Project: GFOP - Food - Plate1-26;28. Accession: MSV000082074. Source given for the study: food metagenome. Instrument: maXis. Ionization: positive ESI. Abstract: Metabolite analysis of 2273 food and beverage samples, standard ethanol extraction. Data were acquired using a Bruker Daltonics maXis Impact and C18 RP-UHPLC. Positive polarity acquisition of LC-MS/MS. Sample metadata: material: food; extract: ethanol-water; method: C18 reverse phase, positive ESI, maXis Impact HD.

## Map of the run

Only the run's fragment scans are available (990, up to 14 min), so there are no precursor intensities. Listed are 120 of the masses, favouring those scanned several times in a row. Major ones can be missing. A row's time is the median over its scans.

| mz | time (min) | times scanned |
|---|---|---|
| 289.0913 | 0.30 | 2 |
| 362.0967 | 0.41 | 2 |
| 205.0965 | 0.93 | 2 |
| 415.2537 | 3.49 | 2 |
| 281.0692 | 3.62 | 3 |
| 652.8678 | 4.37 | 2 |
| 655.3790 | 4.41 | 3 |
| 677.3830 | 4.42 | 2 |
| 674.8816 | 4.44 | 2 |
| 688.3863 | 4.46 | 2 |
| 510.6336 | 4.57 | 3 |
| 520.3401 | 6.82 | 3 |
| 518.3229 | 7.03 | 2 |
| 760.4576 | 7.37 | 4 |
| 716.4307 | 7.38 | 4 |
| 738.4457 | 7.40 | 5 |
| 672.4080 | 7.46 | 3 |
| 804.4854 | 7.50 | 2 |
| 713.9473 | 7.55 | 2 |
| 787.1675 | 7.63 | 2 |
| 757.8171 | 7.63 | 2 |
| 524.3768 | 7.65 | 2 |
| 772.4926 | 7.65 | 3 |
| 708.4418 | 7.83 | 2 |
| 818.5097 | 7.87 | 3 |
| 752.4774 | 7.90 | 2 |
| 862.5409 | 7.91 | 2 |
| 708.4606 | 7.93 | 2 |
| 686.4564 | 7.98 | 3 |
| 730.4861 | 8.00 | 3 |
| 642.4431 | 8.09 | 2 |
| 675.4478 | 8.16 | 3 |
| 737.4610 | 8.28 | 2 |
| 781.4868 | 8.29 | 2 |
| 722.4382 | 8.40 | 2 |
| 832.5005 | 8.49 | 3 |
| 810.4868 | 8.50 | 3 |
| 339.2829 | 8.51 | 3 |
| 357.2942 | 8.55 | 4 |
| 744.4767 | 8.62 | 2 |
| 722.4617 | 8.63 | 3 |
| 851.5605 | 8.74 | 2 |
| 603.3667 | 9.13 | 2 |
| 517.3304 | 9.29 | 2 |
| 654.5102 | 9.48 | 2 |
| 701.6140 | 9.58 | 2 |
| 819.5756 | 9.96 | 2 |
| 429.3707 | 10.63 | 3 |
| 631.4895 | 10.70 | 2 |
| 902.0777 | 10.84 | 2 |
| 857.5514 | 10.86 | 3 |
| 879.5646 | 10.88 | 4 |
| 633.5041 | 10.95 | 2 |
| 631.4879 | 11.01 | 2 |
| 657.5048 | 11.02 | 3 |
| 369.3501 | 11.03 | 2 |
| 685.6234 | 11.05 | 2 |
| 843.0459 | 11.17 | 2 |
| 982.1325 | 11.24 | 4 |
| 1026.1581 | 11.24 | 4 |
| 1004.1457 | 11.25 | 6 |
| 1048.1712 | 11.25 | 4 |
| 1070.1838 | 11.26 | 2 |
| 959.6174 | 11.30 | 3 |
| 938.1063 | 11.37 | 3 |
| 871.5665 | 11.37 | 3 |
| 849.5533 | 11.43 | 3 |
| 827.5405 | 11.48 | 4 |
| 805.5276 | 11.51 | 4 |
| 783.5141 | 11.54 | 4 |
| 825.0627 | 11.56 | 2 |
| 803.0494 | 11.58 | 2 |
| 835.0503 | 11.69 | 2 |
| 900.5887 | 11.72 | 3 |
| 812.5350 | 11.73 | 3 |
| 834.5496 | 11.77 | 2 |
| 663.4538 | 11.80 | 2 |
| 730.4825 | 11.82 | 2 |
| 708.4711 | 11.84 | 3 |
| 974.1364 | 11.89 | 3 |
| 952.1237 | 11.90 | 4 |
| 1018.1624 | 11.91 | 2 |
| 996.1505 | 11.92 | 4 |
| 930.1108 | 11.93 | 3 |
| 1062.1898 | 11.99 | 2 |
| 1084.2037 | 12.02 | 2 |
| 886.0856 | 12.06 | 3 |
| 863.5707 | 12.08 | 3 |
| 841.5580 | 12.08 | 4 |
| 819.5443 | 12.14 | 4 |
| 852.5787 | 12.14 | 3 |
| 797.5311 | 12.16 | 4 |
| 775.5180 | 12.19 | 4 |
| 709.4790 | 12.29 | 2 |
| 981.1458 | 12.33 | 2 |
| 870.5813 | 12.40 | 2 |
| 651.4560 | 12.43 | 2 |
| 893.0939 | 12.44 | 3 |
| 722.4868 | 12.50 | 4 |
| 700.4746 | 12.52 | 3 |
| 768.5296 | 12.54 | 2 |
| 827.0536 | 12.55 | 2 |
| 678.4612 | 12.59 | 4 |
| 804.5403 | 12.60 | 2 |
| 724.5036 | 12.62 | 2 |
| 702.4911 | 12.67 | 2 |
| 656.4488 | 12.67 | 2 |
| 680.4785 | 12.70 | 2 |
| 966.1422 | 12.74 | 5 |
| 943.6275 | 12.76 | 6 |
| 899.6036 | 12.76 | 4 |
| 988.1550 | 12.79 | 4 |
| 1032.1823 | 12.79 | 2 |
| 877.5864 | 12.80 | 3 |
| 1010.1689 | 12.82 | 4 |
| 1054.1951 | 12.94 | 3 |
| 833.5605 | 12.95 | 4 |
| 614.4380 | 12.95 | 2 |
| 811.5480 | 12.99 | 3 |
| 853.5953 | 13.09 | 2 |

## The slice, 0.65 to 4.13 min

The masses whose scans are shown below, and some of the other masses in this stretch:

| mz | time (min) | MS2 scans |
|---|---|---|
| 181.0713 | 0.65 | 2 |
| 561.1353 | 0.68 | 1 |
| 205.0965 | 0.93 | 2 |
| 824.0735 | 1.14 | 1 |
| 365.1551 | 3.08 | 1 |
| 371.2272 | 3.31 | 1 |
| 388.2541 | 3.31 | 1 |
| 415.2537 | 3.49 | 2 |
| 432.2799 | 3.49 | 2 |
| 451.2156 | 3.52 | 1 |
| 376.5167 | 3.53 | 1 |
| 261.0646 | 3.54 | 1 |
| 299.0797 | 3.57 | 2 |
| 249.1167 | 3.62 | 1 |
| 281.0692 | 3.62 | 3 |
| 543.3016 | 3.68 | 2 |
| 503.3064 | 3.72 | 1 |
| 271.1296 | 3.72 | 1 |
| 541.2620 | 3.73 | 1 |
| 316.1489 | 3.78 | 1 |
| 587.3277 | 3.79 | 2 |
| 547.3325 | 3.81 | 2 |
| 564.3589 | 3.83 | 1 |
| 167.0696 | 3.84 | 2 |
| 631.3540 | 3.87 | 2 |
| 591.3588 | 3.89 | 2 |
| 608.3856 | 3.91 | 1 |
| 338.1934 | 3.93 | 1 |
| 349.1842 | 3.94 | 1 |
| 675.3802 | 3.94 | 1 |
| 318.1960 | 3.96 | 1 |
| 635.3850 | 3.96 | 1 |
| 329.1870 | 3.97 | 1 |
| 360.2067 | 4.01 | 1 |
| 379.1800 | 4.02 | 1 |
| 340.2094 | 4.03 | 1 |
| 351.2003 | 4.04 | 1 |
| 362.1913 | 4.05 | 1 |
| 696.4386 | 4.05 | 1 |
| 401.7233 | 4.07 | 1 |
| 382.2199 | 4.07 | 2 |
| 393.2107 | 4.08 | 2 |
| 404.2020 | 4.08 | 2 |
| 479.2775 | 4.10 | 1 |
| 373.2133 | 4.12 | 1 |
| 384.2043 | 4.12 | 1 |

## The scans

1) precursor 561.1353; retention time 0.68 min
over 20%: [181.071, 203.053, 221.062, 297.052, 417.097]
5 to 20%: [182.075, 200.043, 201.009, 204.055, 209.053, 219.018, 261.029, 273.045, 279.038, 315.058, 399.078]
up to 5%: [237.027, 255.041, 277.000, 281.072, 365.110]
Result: Ion formula probably C20H30N2NaO13S+. This ion alone may not settle the call.
Peaks: 181.071 C6H13O6+ | 201.009 C8H6N2NaOS+ | 209.053 C7H10N2NaO4+

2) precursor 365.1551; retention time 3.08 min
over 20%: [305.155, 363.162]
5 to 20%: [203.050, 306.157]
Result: Ion formula probably C14H30KO8+. This ion alone may not settle the call. Some main peaks are unassigned, so the spectrum may be mixed.

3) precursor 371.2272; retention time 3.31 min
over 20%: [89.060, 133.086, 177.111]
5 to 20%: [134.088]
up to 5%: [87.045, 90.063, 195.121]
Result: Tentatively Octaethylene glycol, OCCOCCOCCOCCOCCOCCOCCOCCO (C16H34O9, [M+H]+). Class: Organooxygen compounds.
Ranked candidates for C16H34O9 [M+H]+: Octaethylene glycol, OCCOCCOCCOCCOCCOCCOCCOCCO 69% | other 31%
Peaks: 87.045 C4H7O2+ | 89.060 C4H9O2+ | 133.086 C6H13O3+ | 177.111 C8H17O4+

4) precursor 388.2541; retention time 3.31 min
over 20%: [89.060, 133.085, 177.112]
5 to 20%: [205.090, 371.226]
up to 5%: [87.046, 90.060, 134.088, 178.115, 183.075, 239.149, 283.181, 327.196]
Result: Elutes with scan 3, and together they fit one molecule, C16H34O9, as [M+H]+ there and [M+NH4]+ here. Likely Octaethylene glycol, OCCOCCOCCOCCOCCOCCOCCOCCO (C16H34O9, [M+NH4]+). Class: Organooxygen compounds.
Ranked candidates for C16H34O9 [M+NH4]+: Octaethylene glycol, OCCOCCOCCOCCOCCOCCOCCOCCO 89% | other 11%
Peaks: 89.060 C4H9O2+ (*CCOCCO) | 133.085 C6H13O3+ (*CCOCCOCCO) | 177.112 C8H17O4+ (*CCOCCOCCOCCO) | 239.149 C10H23O6+ (*OCCOCCOCCOCCOCCO) | 371.226 C16H35O9+

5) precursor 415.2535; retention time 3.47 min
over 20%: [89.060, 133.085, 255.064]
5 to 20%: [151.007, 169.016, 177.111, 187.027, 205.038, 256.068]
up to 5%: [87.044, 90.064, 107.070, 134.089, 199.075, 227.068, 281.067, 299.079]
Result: Ion formula probably C18H39O10+. Some main peaks are unassigned, so the spectrum may be mixed.

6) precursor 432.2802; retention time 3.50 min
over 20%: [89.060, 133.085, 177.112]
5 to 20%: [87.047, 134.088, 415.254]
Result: Likely Nonaethylene glycol, OCCOCCOCCOCCOCCOCCOCCOCCOCCO (C18H38O10, [M+NH4]+). Class: Organooxygen compounds.
Ranked candidates for C18H38O10 [M+NH4]+: Nonaethylene glycol, OCCOCCOCCOCCOCCOCCOCCOCCOCCO 88% | other 12%
Peaks: 89.060 C4H9O2+ (*CCOCCO) | 133.085 C6H13O3+ (*CCOCCOCCO) | 177.112 C8H17O4+ (*CCOCCOCCOCCO) | 415.254 C18H39O10+

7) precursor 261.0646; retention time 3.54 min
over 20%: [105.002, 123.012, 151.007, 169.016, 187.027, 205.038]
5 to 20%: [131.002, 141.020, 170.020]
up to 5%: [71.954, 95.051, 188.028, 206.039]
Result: Reads as calcium adduct ion (CaC9H17O6+).

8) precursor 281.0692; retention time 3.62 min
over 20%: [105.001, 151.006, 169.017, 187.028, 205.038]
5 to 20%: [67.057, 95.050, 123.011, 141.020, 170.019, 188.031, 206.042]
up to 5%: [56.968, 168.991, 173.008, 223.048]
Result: Reads as calcium adduct ion (CaC12H17O5+).

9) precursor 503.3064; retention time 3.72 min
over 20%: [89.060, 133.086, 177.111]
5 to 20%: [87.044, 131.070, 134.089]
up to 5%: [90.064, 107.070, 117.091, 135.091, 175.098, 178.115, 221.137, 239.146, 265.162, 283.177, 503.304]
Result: [M+H]+, C22H46O12, OCCOCCOCCOCCOCCOCCOCCOCCOCCOCCOCCO, undecaethylene glycol [level 2]. Class: Organic oxygen compounds > Organooxygen compounds.
Peaks: 87.044 C4H7O2+ | 89.060 C4H9O2+ (*CCOCCO) | 107.070 C4H11O3+ (*OCCOCCO) | 117.091 C6H13O2+ | 131.070 C6H11O3+ | 133.086 C6H13O3+ (*CCOCCOCCO) | 177.111 C8H17O4+ (*CCOCCOCCOCCO) | 221.137 C10H21O5+ (*CCOCCOCCOCCOCCO) | 239.146 C10H23O6+ (*OCCOCCOCCOCCOCCO) | 265.162 C12H25O6+ (*CCOCCOCCOCCOCCOCCO) | 283.177 C12H27O7+ (*OCCOCCOCCOCCOCCOCCO) | 503.304 precursor

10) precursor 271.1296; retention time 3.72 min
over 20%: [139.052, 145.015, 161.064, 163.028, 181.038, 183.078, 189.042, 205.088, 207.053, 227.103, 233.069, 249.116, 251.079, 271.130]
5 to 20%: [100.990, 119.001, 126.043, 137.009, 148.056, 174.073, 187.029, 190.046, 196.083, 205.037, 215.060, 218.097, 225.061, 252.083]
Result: Reads as calcium adduct ion (CaC9H24N2O3Na+).

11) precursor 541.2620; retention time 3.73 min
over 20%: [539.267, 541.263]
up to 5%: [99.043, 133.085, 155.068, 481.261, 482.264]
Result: Elutes with scan 9, and the two masses fit one molecule, C22H46O12, as [M+H]+ there and [M+K]+ here. So this ion is probably C22H46KO12+.

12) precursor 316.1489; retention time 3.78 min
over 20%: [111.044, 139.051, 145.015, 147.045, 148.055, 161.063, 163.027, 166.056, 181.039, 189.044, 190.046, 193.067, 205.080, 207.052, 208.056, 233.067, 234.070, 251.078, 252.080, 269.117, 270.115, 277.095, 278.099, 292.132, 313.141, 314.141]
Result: Reads as calcium adduct ion (CaC13H28N2O2S+).

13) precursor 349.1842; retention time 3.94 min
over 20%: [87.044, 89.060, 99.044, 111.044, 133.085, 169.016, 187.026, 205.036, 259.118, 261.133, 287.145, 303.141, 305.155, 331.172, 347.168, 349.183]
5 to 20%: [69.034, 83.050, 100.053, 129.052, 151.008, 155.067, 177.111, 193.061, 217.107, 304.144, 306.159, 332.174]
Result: Mass differences fit H2O to 331.172, C2H6O to 303.141. By mass alone: 89.060 C4H9O2+, 87.044 C4H7O2+.

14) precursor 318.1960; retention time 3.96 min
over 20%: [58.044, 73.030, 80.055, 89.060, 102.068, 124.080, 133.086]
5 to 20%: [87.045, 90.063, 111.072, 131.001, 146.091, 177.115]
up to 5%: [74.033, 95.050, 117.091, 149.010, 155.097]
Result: By mass alone: 89.060 C4H9O2+, 87.045 C4H7O2+, 73.030 C3H5O2+.

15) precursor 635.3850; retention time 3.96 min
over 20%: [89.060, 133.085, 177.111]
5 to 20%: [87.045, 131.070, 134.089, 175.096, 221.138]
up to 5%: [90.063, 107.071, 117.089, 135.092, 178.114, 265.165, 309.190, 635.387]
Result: Likely HO-PEG14-OH, OCCOCCOCCOCCOCCOCCOCCOCCOCCOCCOCCOCCOCCOCCO (C28H58O15, [M+H]+). Class: Organooxygen compounds.
Ranked candidates for C28H58O15 [M+H]+: HO-PEG14-OH, OCCOCCOCCOCCOCCOCCOCCOCCOCCOCCOCCOCCOCCOCCO 82% | other 18%
Peaks: 87.045 C4H7O2+ | 89.060 C4H9O2+ (*CCOCCO) | 131.070 C6H11O3+ | 133.085 C6H13O3+ (*CCOCCOCCO) | 175.096 C8H15O4+ | 177.111 C8H17O4+ (*CCOCCOCCOCCO) | 221.138 C10H21O5+ (*CCOCCOCCOCCOCCO) | 635.387 precursor

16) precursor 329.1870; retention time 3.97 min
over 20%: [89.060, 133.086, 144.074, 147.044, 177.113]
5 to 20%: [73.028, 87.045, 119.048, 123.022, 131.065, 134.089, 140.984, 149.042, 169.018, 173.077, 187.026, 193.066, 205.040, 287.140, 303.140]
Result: Ion formula probably C19H25N2O3+. This scan alone may not settle the call.
Ranked candidates for C19H25N2O3 [M]+: C[N+](C)(C)CCOC(=O)c1ccc(NCc2ccccc2O)cc1 (in silico) 12% | other 88%
Peaks: 73.028 C3H5O2+ | 87.045 C4H7O2+ | 119.048 C8H7O+ | 147.044 C9H7O2+ | 287.140 C16H19N2O3+

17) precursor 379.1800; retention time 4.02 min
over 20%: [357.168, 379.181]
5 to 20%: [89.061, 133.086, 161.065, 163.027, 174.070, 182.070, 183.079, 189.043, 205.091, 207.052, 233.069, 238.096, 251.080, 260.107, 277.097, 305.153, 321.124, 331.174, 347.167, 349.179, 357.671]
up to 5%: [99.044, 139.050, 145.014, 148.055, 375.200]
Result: Mass differences fit CH4S to 331.174. By mass alone: 89.061 C4H9O2+.

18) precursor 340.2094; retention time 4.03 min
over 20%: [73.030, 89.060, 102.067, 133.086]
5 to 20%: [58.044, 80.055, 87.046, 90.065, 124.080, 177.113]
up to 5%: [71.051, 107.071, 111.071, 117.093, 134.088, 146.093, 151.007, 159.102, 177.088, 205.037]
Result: By mass alone: 89.060 C4H9O2+. Formula candidates: C18H30NO5+ 0.13.

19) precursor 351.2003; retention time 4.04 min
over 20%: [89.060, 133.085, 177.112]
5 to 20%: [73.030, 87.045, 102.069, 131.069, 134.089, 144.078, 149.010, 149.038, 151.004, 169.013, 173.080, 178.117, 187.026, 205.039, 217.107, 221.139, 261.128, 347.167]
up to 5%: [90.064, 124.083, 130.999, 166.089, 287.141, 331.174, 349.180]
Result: By mass alone: 89.060 C4H9O2+, 87.045 C4H7O2+.

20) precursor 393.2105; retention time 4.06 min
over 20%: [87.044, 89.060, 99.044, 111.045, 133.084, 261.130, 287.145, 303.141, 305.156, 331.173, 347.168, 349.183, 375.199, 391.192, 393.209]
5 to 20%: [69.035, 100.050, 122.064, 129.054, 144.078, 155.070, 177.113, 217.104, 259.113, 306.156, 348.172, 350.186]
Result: Ion formula probably C16H34NaO9+.
Peaks: 69.035 C4H5O+ | 87.044 C4H7O2+ | 89.060 C4H9O2+ | 99.044 C5H7O2+ | 111.045 C6H7O2+ | 129.054 C6H9O3+ | 133.084 C6H13O3+ | 155.070 C8H11O3+ | 177.113 C8H17O4+ | 217.104 C8H18NaO5+ | 259.113 C10H20NaO6+ | 261.130 C10H22NaO6+ | 287.145 C12H24NaO6+ | 347.168 C14H28NaO8+ | 375.199 C16H32NaO8+ | 393.209 precursor

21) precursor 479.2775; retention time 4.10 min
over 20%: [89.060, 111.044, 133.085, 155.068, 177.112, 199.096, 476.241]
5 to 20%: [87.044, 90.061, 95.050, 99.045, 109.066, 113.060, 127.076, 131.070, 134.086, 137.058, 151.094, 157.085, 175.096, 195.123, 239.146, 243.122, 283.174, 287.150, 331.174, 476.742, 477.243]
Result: Ion formula probably C28H40NaO5+. This ion alone may not settle the call.
Peaks: 87.044 C4H7O2+ | 95.050 C6H7O+ | 99.045 C5H7O2+ | 109.066 C7H9O+ | 111.044 C6H7O2+ | 113.060 C6H9O2+ | 127.076 C7H11O2+ | 131.070 C6H11O3+ | 155.068 C6H12NaO3+ | 157.085 C8H13O3+ | 175.096 C8H15O4+ | 195.123 C8H19O5+ | 199.096 C10H15O4+

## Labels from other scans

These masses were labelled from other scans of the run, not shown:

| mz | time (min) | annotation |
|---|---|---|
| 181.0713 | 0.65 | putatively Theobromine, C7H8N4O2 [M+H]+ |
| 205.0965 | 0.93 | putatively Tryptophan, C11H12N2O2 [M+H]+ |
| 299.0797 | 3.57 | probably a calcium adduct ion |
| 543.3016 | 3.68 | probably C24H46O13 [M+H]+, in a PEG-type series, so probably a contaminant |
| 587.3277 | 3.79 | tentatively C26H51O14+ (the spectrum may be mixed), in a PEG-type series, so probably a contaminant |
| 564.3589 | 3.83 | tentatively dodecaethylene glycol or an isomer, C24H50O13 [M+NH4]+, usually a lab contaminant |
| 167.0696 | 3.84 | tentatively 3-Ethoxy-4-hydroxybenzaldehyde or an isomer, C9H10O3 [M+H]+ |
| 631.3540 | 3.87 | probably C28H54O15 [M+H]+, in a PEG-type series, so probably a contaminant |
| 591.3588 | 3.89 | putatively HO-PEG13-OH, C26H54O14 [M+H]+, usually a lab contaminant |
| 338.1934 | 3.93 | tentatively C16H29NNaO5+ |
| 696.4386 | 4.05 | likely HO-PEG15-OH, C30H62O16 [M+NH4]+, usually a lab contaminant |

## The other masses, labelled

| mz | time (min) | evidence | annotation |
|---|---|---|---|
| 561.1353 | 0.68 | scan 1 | tentatively C20H30N2NaO13S+ |
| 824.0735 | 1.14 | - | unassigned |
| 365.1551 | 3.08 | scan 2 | tentatively C14H30KO8+ (the spectrum may be mixed) |
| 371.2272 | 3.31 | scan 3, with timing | probably [M+H]+ of the molecule that gives 388.2541 (likely Octaethylene glycol), usually a lab contaminant |
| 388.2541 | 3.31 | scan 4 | likely Octaethylene glycol, C16H34O9 [M+NH4]+, usually a lab contaminant |
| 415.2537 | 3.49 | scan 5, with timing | probably [M+H]+ of the molecule that gives 432.2799 (likely Nonaethylene glycol), usually a lab contaminant |
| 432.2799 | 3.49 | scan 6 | likely Nonaethylene glycol, C18H38O10 [M+NH4]+, usually a lab contaminant |
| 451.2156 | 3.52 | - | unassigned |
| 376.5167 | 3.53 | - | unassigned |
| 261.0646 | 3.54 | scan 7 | probably a calcium adduct ion |
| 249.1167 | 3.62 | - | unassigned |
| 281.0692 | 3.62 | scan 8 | probably a calcium adduct ion |
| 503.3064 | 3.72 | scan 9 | putatively undecaethylene glycol, C22H46O12 [M+H]+, usually a lab contaminant |
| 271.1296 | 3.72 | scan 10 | probably a calcium adduct ion |
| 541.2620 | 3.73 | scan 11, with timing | probably [M+K]+ of the molecule that gives 503.3064 (putatively undecaethylene glycol), usually a lab contaminant |
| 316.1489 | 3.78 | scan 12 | probably a calcium adduct ion |
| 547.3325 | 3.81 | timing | probably [M+H]+ of the molecule that gives 564.3589 (tentatively dodecaethylene glycol or an isomer), usually a lab contaminant |
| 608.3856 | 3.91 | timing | probably [M+NH4]+ of the molecule that gives 591.3588 (putatively HO-PEG13-OH), usually a lab contaminant |
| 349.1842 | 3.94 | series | likely a PEG-type polymer or detergent, in a series 44.026 Da apart in neutral mass |
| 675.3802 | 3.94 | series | likely a PEG-type polymer or detergent, in a series 44.026 Da apart in neutral mass |
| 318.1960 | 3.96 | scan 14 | unassigned |
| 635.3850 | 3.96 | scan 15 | likely HO-PEG14-OH, C28H58O15 [M+H]+, usually a lab contaminant |
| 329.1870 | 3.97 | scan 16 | tentatively C19H25N2O3+ |
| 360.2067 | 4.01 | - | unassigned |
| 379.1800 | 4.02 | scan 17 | unassigned |
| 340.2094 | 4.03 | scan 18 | unassigned |
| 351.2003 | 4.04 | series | likely a PEG-type polymer or detergent, in a series 44.026 Da apart in neutral mass |
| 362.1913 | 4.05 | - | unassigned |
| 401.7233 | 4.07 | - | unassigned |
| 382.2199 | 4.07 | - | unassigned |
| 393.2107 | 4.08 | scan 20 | tentatively C16H34NaO9+, in a PEG-type series, so probably a contaminant |
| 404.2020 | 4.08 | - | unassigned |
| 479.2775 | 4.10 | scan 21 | tentatively C28H40NaO5+, in a PEG-type series, so probably a contaminant |
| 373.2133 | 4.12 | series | likely a PEG-type polymer or detergent, in a series 44.026 Da apart in neutral mass |
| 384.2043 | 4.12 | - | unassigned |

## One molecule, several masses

- At 3.31 min, 2 masses probably come from one molecule, likely Octaethylene glycol (C16H34O9), usually a lab contaminant: 388.2541 [M+NH4]+ and 371.2272 [M+H]+.
- At 3.49 min, 2 masses probably come from one molecule, likely Nonaethylene glycol (C18H38O10), usually a lab contaminant: 432.2799 [M+NH4]+ and 415.2537 [M+H]+.
- At 3.72 min, 2 masses probably come from one molecule, putatively undecaethylene glycol (C22H46O12), usually a lab contaminant: 503.3064 [M+H]+ and 541.2620 [M+K]+.
- At 3.83 min, 2 masses probably come from one molecule, tentatively dodecaethylene glycol or an isomer (C24H50O13), usually a lab contaminant: 564.3589 [M+NH4]+ and 547.3325 [M+H]+.
- At 3.89 min, 2 masses probably come from one molecule, putatively HO-PEG13-OH (C26H54O14), usually a lab contaminant: 591.3588 [M+H]+ and 608.3856 [M+NH4]+.